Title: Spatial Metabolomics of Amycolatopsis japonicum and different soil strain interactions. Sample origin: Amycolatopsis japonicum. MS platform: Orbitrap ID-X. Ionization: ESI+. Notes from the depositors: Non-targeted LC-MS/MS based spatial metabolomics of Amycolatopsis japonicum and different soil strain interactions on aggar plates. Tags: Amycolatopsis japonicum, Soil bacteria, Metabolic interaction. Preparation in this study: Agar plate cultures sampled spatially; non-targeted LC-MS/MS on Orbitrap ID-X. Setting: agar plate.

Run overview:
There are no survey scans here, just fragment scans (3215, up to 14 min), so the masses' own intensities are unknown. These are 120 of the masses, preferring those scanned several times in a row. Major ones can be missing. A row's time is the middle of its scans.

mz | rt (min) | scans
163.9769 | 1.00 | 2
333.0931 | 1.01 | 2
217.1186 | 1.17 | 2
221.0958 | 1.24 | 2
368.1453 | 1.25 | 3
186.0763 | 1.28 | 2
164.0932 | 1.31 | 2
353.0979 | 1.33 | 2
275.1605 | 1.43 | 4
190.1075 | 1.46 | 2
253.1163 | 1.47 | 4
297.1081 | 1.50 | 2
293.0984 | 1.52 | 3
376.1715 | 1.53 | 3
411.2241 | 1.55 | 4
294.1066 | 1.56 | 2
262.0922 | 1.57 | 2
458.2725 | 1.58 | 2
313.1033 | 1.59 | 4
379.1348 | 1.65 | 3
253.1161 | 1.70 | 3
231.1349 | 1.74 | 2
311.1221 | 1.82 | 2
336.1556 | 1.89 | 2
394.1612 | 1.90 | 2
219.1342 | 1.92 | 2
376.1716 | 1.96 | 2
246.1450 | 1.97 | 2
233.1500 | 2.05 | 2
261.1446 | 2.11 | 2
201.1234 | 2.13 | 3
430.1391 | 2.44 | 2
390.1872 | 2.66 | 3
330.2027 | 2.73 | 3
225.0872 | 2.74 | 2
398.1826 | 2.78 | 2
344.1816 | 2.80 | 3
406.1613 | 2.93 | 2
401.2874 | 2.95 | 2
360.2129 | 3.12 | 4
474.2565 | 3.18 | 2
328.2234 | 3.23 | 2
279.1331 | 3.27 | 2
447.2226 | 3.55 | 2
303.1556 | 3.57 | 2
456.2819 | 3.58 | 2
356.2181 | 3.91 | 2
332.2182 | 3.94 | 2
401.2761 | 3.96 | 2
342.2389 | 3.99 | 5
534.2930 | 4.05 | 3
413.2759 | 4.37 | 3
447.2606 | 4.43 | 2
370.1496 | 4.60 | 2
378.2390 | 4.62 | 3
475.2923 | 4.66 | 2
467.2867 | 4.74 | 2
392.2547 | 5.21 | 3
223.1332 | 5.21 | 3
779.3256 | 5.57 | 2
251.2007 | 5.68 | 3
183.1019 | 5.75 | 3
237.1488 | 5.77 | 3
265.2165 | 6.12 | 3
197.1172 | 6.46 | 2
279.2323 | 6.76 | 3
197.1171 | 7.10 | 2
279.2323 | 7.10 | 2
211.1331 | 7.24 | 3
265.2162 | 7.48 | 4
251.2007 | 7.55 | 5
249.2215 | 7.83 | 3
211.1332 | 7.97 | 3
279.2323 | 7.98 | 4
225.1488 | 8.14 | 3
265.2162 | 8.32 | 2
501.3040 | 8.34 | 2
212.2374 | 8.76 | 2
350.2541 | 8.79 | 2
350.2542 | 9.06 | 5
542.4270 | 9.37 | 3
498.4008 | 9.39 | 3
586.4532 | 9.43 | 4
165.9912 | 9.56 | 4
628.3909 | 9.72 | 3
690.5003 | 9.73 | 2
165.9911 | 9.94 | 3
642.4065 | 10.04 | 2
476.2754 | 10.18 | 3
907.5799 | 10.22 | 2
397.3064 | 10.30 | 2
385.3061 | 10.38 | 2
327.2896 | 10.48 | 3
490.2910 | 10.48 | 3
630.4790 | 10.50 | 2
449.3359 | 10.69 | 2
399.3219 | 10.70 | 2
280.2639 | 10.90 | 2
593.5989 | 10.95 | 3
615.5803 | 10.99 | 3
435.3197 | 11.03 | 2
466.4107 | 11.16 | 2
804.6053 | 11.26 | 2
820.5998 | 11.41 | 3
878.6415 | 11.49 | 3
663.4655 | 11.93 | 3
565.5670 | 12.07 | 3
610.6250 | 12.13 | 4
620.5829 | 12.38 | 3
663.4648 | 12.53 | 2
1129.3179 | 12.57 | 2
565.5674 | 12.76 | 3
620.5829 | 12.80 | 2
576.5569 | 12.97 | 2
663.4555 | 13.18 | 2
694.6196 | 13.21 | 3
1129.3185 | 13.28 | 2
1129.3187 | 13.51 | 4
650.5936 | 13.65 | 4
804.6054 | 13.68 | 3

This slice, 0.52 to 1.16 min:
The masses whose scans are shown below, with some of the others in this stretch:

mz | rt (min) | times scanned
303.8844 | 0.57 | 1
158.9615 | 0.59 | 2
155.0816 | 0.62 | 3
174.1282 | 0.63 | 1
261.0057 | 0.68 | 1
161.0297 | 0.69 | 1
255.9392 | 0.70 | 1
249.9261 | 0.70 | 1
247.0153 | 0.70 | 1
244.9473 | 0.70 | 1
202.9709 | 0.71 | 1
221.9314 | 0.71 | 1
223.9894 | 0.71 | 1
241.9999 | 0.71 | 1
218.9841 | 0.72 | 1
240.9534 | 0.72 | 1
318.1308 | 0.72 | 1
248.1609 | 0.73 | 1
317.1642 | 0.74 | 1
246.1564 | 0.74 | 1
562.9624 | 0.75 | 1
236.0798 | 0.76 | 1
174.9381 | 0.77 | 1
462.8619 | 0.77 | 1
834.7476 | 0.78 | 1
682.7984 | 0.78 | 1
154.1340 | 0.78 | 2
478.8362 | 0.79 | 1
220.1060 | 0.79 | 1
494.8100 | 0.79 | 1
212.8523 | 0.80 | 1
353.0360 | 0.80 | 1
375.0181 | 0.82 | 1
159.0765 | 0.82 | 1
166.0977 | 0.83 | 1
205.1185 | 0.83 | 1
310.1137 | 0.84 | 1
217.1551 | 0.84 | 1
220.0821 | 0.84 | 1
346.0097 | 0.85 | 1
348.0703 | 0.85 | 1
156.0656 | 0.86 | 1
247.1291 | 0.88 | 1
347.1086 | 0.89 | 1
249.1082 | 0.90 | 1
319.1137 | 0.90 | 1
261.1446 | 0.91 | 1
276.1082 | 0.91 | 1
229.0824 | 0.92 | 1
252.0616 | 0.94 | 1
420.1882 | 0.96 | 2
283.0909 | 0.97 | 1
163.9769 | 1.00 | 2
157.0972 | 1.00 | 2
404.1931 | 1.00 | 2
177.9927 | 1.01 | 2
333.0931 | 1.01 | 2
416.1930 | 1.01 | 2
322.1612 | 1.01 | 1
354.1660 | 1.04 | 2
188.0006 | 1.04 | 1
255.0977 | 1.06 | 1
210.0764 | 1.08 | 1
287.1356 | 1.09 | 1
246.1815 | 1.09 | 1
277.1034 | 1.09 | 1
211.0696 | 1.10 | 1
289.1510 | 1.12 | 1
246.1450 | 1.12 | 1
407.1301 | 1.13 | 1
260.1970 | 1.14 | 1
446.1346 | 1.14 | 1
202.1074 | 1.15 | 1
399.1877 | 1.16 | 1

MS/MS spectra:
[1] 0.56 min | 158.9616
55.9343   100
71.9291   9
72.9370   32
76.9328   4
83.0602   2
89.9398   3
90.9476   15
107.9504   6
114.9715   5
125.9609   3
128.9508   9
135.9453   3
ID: Likely salt cluster ion.

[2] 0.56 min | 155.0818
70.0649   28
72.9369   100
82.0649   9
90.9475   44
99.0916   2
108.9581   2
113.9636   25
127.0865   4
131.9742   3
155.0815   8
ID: Best ion formula, uncertain: C7H11N2O2+. Much of the strong signal is not assigned to this ion.

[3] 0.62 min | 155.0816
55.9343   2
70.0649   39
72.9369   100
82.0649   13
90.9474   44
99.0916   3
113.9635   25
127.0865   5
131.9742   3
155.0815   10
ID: Best ion formula, uncertain: C7H11N2O2+. Much of the strong signal is not assigned to this ion.

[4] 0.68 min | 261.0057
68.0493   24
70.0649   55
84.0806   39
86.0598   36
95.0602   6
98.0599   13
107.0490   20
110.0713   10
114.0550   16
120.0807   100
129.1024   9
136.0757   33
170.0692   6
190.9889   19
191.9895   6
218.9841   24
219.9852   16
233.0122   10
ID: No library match. Formula: undetermined. By mass alone: 107.0490 C7H7O+.

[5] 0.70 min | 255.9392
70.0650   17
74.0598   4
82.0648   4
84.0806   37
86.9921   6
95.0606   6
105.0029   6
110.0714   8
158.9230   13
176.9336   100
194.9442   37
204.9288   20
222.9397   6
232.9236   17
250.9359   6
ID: Likely inorganic or metal-containing ion.

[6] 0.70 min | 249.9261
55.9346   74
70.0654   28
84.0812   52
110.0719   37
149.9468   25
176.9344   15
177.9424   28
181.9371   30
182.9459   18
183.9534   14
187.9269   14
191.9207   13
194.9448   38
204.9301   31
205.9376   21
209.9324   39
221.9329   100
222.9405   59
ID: Likely inorganic or metal-containing ion.

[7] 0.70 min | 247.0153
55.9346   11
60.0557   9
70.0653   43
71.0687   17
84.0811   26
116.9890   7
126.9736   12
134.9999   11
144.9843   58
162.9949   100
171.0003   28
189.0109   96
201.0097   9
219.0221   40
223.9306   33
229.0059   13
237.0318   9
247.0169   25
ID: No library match. Formula: undetermined.

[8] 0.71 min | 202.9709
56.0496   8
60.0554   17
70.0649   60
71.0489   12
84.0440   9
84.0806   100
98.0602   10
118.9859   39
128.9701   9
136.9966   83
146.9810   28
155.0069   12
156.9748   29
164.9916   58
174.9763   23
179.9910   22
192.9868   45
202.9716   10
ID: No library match. Formula: undetermined. Losses from the precursor: CO to 174.9763.

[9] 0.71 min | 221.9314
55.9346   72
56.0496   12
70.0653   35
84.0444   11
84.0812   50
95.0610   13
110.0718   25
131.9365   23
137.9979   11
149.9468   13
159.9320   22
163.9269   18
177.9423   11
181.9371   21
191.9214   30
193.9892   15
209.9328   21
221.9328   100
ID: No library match. Formula: undetermined. Losses from the precursor: CH2O to 191.9214, CO2 to 177.9423.

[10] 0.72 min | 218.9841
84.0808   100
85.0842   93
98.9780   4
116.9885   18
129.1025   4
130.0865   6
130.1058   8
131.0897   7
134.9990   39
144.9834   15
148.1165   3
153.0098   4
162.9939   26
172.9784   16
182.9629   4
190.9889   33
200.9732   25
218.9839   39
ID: Best ion formula, uncertain: C7H4N2NaO3S+. This spectrum alone may not be enough to confirm it.

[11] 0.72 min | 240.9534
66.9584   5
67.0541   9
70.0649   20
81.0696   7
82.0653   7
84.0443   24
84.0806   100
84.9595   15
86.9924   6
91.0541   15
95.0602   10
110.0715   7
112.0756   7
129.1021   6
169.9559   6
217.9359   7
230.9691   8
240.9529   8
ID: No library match. Formula: undetermined.

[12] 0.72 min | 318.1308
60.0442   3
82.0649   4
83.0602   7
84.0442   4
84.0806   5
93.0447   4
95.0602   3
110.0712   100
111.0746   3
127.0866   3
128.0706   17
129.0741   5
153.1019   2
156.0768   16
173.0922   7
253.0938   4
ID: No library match. Formula candidates: C12H20N3O7+ 0.13. Losses from the precursor: C6H10O5 to 156.0768. By mass alone: 173.0922 C7H13N2O3+, 156.0768 C6H10N3O2+, 128.0706 C6H10NO2+, 110.0712 C5H8N3+, 83.0602 C4H7N2+. Commonly read as 110.0712 (histidine immonium), though other structures fit.

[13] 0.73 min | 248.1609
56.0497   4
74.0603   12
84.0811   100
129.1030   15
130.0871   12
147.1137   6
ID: [M+H]+ of C10H21N3O4; probably Thr-Lys, CC(O)C(N)C(=O)NC(CCCCN)C(=O)O or a near isomer. Class: Carboxylic acids and derivatives.
Peaks: 56.0497 C3H6N+ (loss of C7H16N2O4); 74.0603 C3H8NO+ (loss of C7H14N2O3); 84.0811 C5H10N+ (loss of C5H12N2O4); 129.1030 C6H13N2O+ (loss of C4H9NO3); 130.0871 C6H12NO2+ (loss of C4H10N2O2)

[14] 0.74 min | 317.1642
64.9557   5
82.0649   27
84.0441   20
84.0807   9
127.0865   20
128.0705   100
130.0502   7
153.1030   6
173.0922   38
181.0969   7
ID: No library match. Formula candidates: C13H25N4O3S+ 0.22. By mass alone: 173.0922 C7H13N2O3+, 130.0502 C5H8NO3+, 128.0705 C6H10NO2+, 127.0865 C6H11N2O+, 84.0807 C5H10N+, 84.0441 C4H6NO+, 82.0649 C5H8N+. Commonly read as 84.0441 (glutamate or glutamine fragment), though other structures fit.

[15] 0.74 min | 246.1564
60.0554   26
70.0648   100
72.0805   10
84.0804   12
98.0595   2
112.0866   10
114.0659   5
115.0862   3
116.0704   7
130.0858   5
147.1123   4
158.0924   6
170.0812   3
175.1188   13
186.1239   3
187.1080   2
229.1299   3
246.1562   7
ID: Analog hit: 2-(2-amino-5-carbamimidamidopentanamido)-3-methylpentanoic acid | CCC(C)C(NC(=O)C(N)CCCN=C(N)N)C(=O)O | [M+H]+ | delta -42.0470 | -C3H6. 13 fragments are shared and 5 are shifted. Formula C9H19N5O3, [M+H]+. The formula is firmer than the structure.
Peaks: 70.0648 C4H8N+ (loss of C5H12N4O3); 72.0805 C4H10N+ (loss of C5H10N4O3); 84.0804 C5H10N+ (loss of C4H10N4O3); 98.0595 C5H8NO+ (loss of C4H12N4O2); 112.0866 C5H10N3+ (loss of C4H10N2O3); 114.0659 C4H8N3O+ (loss of C5H12N2O2); 115.0862 C5H11N2O+ (loss of C4H9N3O2); 116.0704 C5H10NO2+ (loss of C4H10N4O); 158.0924 C6H12N3O2+ (loss of C3H8N2O); 175.1188 C6H15N4O2+ (loss of C3H5NO); 186.1239 C8H16N3O2+ (loss of CH4N2O); 187.1080 C8H15N2O3+ (loss of CH5N3); 229.1299 C9H17N4O3+ (loss of NH3); 246.1562 C9H20N5O3+ precursor

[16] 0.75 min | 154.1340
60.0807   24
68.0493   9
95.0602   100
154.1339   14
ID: Tentatively 2-(1H-imidazol-5-yl)ethyl-trimethylazanium, C[N+](C)(C)CCc1cnc[nH]1 (C8H16N3, [M]+).
Peaks: 60.0807 C3H10N+ (loss of C5H6N2); 68.0493 C4H6N+ (loss of C4H10N2); 95.0602 C5H7N2+ (loss of C3H9N); 154.1339 C8H16N3+ precursor
Candidates for C8H16N3 [M]+, with the chance of each: 2-(1H-imidazol-5-yl)ethyl-trimethylazanium, C[N+](C)(C)CCc1cnc[nH]1, p=0.64; not listed, p=0.36

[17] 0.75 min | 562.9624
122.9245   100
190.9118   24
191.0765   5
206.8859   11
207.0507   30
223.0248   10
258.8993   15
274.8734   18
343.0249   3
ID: Likely inorganic or metal-containing ion.

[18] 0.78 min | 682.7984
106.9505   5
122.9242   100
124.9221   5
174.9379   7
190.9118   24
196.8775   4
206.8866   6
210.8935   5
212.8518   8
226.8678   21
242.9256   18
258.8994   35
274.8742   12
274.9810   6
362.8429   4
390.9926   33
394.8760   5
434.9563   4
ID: Likely inorganic or metal-containing ion.

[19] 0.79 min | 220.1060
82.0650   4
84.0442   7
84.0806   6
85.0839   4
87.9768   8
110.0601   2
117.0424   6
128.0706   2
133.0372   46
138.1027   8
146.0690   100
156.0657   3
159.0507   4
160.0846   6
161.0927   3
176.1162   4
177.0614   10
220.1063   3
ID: Likely formula C9H15N3O2 ([M+Na]+, ion C9H15N3NaO2+). Class: Carboxylic acids and derivatives.
Peaks: 82.0650 C5H8N+ (loss of C4H7N2NaO2); 84.0442 C4H6NO+ (loss of C5H9N2NaO); 84.0806 C5H10N+ (loss of C4H5N2NaO2); 117.0424 C5H6N2Na+ (loss of C4H9NO2); 133.0372 C5H6N2NaO+ (loss of C4H9NO); 138.1027 C7H12N3+ (loss of C2H3NaO2); 146.0690 C6H9N3Na+ (loss of C3H6O2); 160.0846 C7H11N3Na+ (loss of C2H4O2); 176.1162 C8H15N3Na+ (loss of CO2); 220.1063 C9H15N3NaO2+ precursor
Candidates for C9H15N3O2 [M+Na]+, with the chance of each: Hercynine, C[N+](C)(C)C(Cc1cnc[nH]1)C(=O)[O-], p=0.35; 2-[ethyl(methyl)amino]-3-(1H-imidazol-5-yl)propanoic acid, CCN(C)C(Cc1cnc[nH]1)C(=O)O, p=0.10; not listed, p=0.55

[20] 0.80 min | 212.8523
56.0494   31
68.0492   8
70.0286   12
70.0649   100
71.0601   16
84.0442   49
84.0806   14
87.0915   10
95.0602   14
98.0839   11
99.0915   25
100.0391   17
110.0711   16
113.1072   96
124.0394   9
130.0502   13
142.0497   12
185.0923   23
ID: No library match. Formula: undetermined.

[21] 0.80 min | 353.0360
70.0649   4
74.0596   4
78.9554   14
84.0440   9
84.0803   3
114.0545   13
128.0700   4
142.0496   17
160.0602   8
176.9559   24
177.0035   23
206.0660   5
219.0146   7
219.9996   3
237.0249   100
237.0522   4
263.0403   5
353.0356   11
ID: Ion formula C10H15KN2NaO8+; adduct and structure open. Another ion of the same compound would help confirm this.
Peaks: 70.0649 C4H8N+; 84.0440 C4H6NO+; 114.0545 C5H8NO2+; 142.0496 C6H8NO3+; 160.0602 C6H10NO4+ (loss of C4H5KNNaO4); 177.0035 C5H5O7+ (loss of C5H10KN2NaO); 219.0146 C6H9KN2NaO3+ (loss of C4H6O5); 237.0249 C6H11KN2NaO4+ (loss of C4H4O4); 263.0403 C8H13KN2NaO4+ (loss of C2H2O4); 353.0356 C10H15KN2NaO8+ precursor

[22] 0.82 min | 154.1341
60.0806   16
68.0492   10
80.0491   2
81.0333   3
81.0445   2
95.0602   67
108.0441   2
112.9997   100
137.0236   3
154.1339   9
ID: Best ion formula, uncertain: C8H16N3+. This spectrum alone may not be enough to confirm it. Much of the strong signal is not assigned to this ion.

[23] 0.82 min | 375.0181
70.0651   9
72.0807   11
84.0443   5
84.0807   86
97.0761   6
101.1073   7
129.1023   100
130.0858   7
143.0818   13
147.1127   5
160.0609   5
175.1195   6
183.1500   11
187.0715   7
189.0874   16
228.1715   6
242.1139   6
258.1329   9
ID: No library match. Formula: undetermined. By mass alone: 147.1127 C6H15N2O2+, 143.0818 C6H11N2O2+, 129.1023 C6H13N2O+, 101.1073 C5H13N2+, 97.0761 C5H9N2+, 84.0807 C5H10N+, 72.0807 C4H10N+, 70.0651 C4H8N+. Commonly read as 84.0807 (lysine or pipecolate immonium), though other structures fit.

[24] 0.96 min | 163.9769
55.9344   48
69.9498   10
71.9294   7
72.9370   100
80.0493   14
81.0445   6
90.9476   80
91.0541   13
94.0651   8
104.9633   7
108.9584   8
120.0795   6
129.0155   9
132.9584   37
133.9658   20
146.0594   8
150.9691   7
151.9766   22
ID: Likely inorganic or metal-containing ion.

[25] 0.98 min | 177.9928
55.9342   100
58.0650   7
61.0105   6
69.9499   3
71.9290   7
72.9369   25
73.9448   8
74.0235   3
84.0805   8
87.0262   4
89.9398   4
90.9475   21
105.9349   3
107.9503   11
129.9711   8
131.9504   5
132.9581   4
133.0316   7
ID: Likely inorganic or metal-containing ion.

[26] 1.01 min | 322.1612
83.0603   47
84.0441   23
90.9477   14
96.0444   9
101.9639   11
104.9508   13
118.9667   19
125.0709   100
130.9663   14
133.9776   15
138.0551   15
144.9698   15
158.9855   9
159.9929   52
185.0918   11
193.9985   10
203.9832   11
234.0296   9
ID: Best ion formula, uncertain: C12H24N3O7+.
Peaks: 83.0603 C4H7N2+; 84.0441 C4H6NO+; 96.0444 C5H6NO+; 125.0709 C6H9N2O+ (loss of C6H15NO6); 138.0551 C7H8NO2+; 185.0918 C8H13N2O3+ (loss of C4H11NO4)

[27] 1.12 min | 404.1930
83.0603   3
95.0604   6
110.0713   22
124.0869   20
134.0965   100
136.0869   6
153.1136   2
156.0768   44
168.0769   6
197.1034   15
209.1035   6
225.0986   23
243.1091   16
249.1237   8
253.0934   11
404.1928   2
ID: [M+H]+ of C19H25N5O5; a weak lead is CNC(Cc1ccccc1)C(=O)NC(CNC(Cc1c[nH]cn1)C(=O)O)C(=O)O or something close to it.
Peaks: 95.0604 C5H7N2+; 110.0713 C5H8N3+; 124.0869 C6H10N3+; 134.0965 C9H12N+; 136.0869 C7H10N3+; 156.0768 C6H10N3O2+; 168.0769 C7H10N3O2+; 197.1034 C8H13N4O2+; 209.1035 C9H13N4O2+ (loss of C10H13NO3); 225.0986 C9H13N4O3+ (loss of C10H13NO2); 243.1091 C9H15N4O4+ (loss of C10H11NO); 249.1237 C13H17N2O3+ (loss of C6H9N3O2); 253.0934 C10H13N4O4+ (loss of C9H13NO); 404.1928 C19H26N5O5+ precursor

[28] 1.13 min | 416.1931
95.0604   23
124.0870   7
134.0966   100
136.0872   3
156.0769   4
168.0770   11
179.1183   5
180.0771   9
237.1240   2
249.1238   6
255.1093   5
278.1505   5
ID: Best ion formula, uncertain: C20H26N5O5+. Class: Carboxylic acids and derivatives.
Peaks: 95.0604 C5H7N2+; 124.0870 C6H10N3+; 134.0966 C9H12N+; 168.0770 C7H10N3O2+; 179.1183 C10H15N2O+; 180.0771 C8H10N3O2+; 249.1238 C13H17N2O3+ (loss of C7H9N3O2); 255.1093 C10H15N4O4+ (loss of C10H11NO); 278.1505 C14H20N3O3+ (loss of C6H6N2O2)

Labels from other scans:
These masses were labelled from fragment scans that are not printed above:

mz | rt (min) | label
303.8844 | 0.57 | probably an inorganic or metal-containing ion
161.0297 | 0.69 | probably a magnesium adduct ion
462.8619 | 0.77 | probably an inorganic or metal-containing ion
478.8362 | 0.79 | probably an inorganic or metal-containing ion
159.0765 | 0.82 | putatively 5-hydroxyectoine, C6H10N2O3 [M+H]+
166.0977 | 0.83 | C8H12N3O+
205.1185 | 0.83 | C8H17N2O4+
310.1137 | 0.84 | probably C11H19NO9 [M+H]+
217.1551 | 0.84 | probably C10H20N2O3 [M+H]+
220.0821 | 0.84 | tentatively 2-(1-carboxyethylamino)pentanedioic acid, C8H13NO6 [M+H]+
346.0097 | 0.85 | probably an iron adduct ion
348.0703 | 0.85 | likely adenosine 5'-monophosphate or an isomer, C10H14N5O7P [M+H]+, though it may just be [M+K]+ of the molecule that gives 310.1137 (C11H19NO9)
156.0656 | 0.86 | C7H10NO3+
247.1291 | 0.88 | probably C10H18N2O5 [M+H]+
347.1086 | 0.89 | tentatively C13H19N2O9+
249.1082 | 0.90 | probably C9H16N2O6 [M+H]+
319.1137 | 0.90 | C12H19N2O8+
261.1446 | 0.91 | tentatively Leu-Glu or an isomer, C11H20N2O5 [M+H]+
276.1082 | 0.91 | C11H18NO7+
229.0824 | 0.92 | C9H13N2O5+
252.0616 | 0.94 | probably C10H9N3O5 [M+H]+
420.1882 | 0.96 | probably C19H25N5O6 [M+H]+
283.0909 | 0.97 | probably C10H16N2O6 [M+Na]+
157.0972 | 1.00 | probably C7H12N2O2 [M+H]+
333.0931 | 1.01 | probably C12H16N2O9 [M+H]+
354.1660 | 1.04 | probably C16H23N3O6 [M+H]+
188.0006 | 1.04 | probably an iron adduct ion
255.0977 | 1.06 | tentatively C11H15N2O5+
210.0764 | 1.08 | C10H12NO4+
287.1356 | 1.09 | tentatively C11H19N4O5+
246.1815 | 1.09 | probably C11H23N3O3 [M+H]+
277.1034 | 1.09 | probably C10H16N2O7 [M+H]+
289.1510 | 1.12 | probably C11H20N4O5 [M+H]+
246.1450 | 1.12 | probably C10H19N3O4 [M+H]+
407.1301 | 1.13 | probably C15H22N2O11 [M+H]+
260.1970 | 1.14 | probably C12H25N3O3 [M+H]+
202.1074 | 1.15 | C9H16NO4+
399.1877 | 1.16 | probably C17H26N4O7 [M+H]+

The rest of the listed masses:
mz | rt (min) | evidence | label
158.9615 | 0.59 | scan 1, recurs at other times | probably a salt cluster ion (perhaps background, or a peak's tail)
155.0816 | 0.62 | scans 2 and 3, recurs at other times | tentatively C7H11N2O2+ (the spectrum may be mixed) (perhaps background, or a peak's tail)
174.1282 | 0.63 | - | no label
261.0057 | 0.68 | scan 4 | no label
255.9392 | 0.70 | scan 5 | probably an inorganic or metal-containing ion
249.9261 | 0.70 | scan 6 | probably an inorganic or metal-containing ion
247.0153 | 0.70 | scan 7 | no label
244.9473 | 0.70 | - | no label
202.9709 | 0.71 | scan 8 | no label
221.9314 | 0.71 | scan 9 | no label
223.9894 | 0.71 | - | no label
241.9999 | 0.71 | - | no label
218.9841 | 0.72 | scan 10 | tentatively C7H4N2NaO3S+
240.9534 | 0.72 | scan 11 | no label
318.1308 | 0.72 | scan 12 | no label
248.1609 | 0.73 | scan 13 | likely Thr-Lys or an isomer, C10H21N3O4 [M+H]+
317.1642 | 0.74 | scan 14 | no label
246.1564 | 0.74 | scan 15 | probably C9H19N5O3 [M+H]+
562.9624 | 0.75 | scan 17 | probably an inorganic or metal-containing ion
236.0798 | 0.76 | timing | probably [M+K]+ of the molecule that gives 220.1060 (C9H15N3O2)
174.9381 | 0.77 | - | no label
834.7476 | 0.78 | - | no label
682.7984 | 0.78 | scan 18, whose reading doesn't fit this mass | no label
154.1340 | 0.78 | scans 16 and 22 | tentatively 2-(1H-imidazol-5-yl)ethyl-trimethylazanium, C8H16N3 [M]+
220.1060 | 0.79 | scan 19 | probably C9H15N3O2 [M+Na]+
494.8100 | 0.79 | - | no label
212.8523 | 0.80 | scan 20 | no label
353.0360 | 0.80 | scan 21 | probably C10H15KN2NaO8+
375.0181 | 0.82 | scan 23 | no label
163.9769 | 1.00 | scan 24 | probably an inorganic or metal-containing ion
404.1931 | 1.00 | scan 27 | tentatively CNC(Cc1ccccc1)C(=O)NC(CNC(Cc1c[nH]cn1)C(=O)O)C(=O)O or an isomer, C19H25N5O5 [M+H]+
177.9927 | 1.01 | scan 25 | probably an inorganic or metal-containing ion
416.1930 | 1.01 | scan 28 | tentatively C20H26N5O5+
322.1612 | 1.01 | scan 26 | tentatively C12H24N3O7+
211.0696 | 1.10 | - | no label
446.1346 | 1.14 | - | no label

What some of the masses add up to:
- At 0.79 min, 2 masses probably come from one molecule, C9H15N3O2: 220.1060 [M+Na]+ and 236.0798 [M+K]+.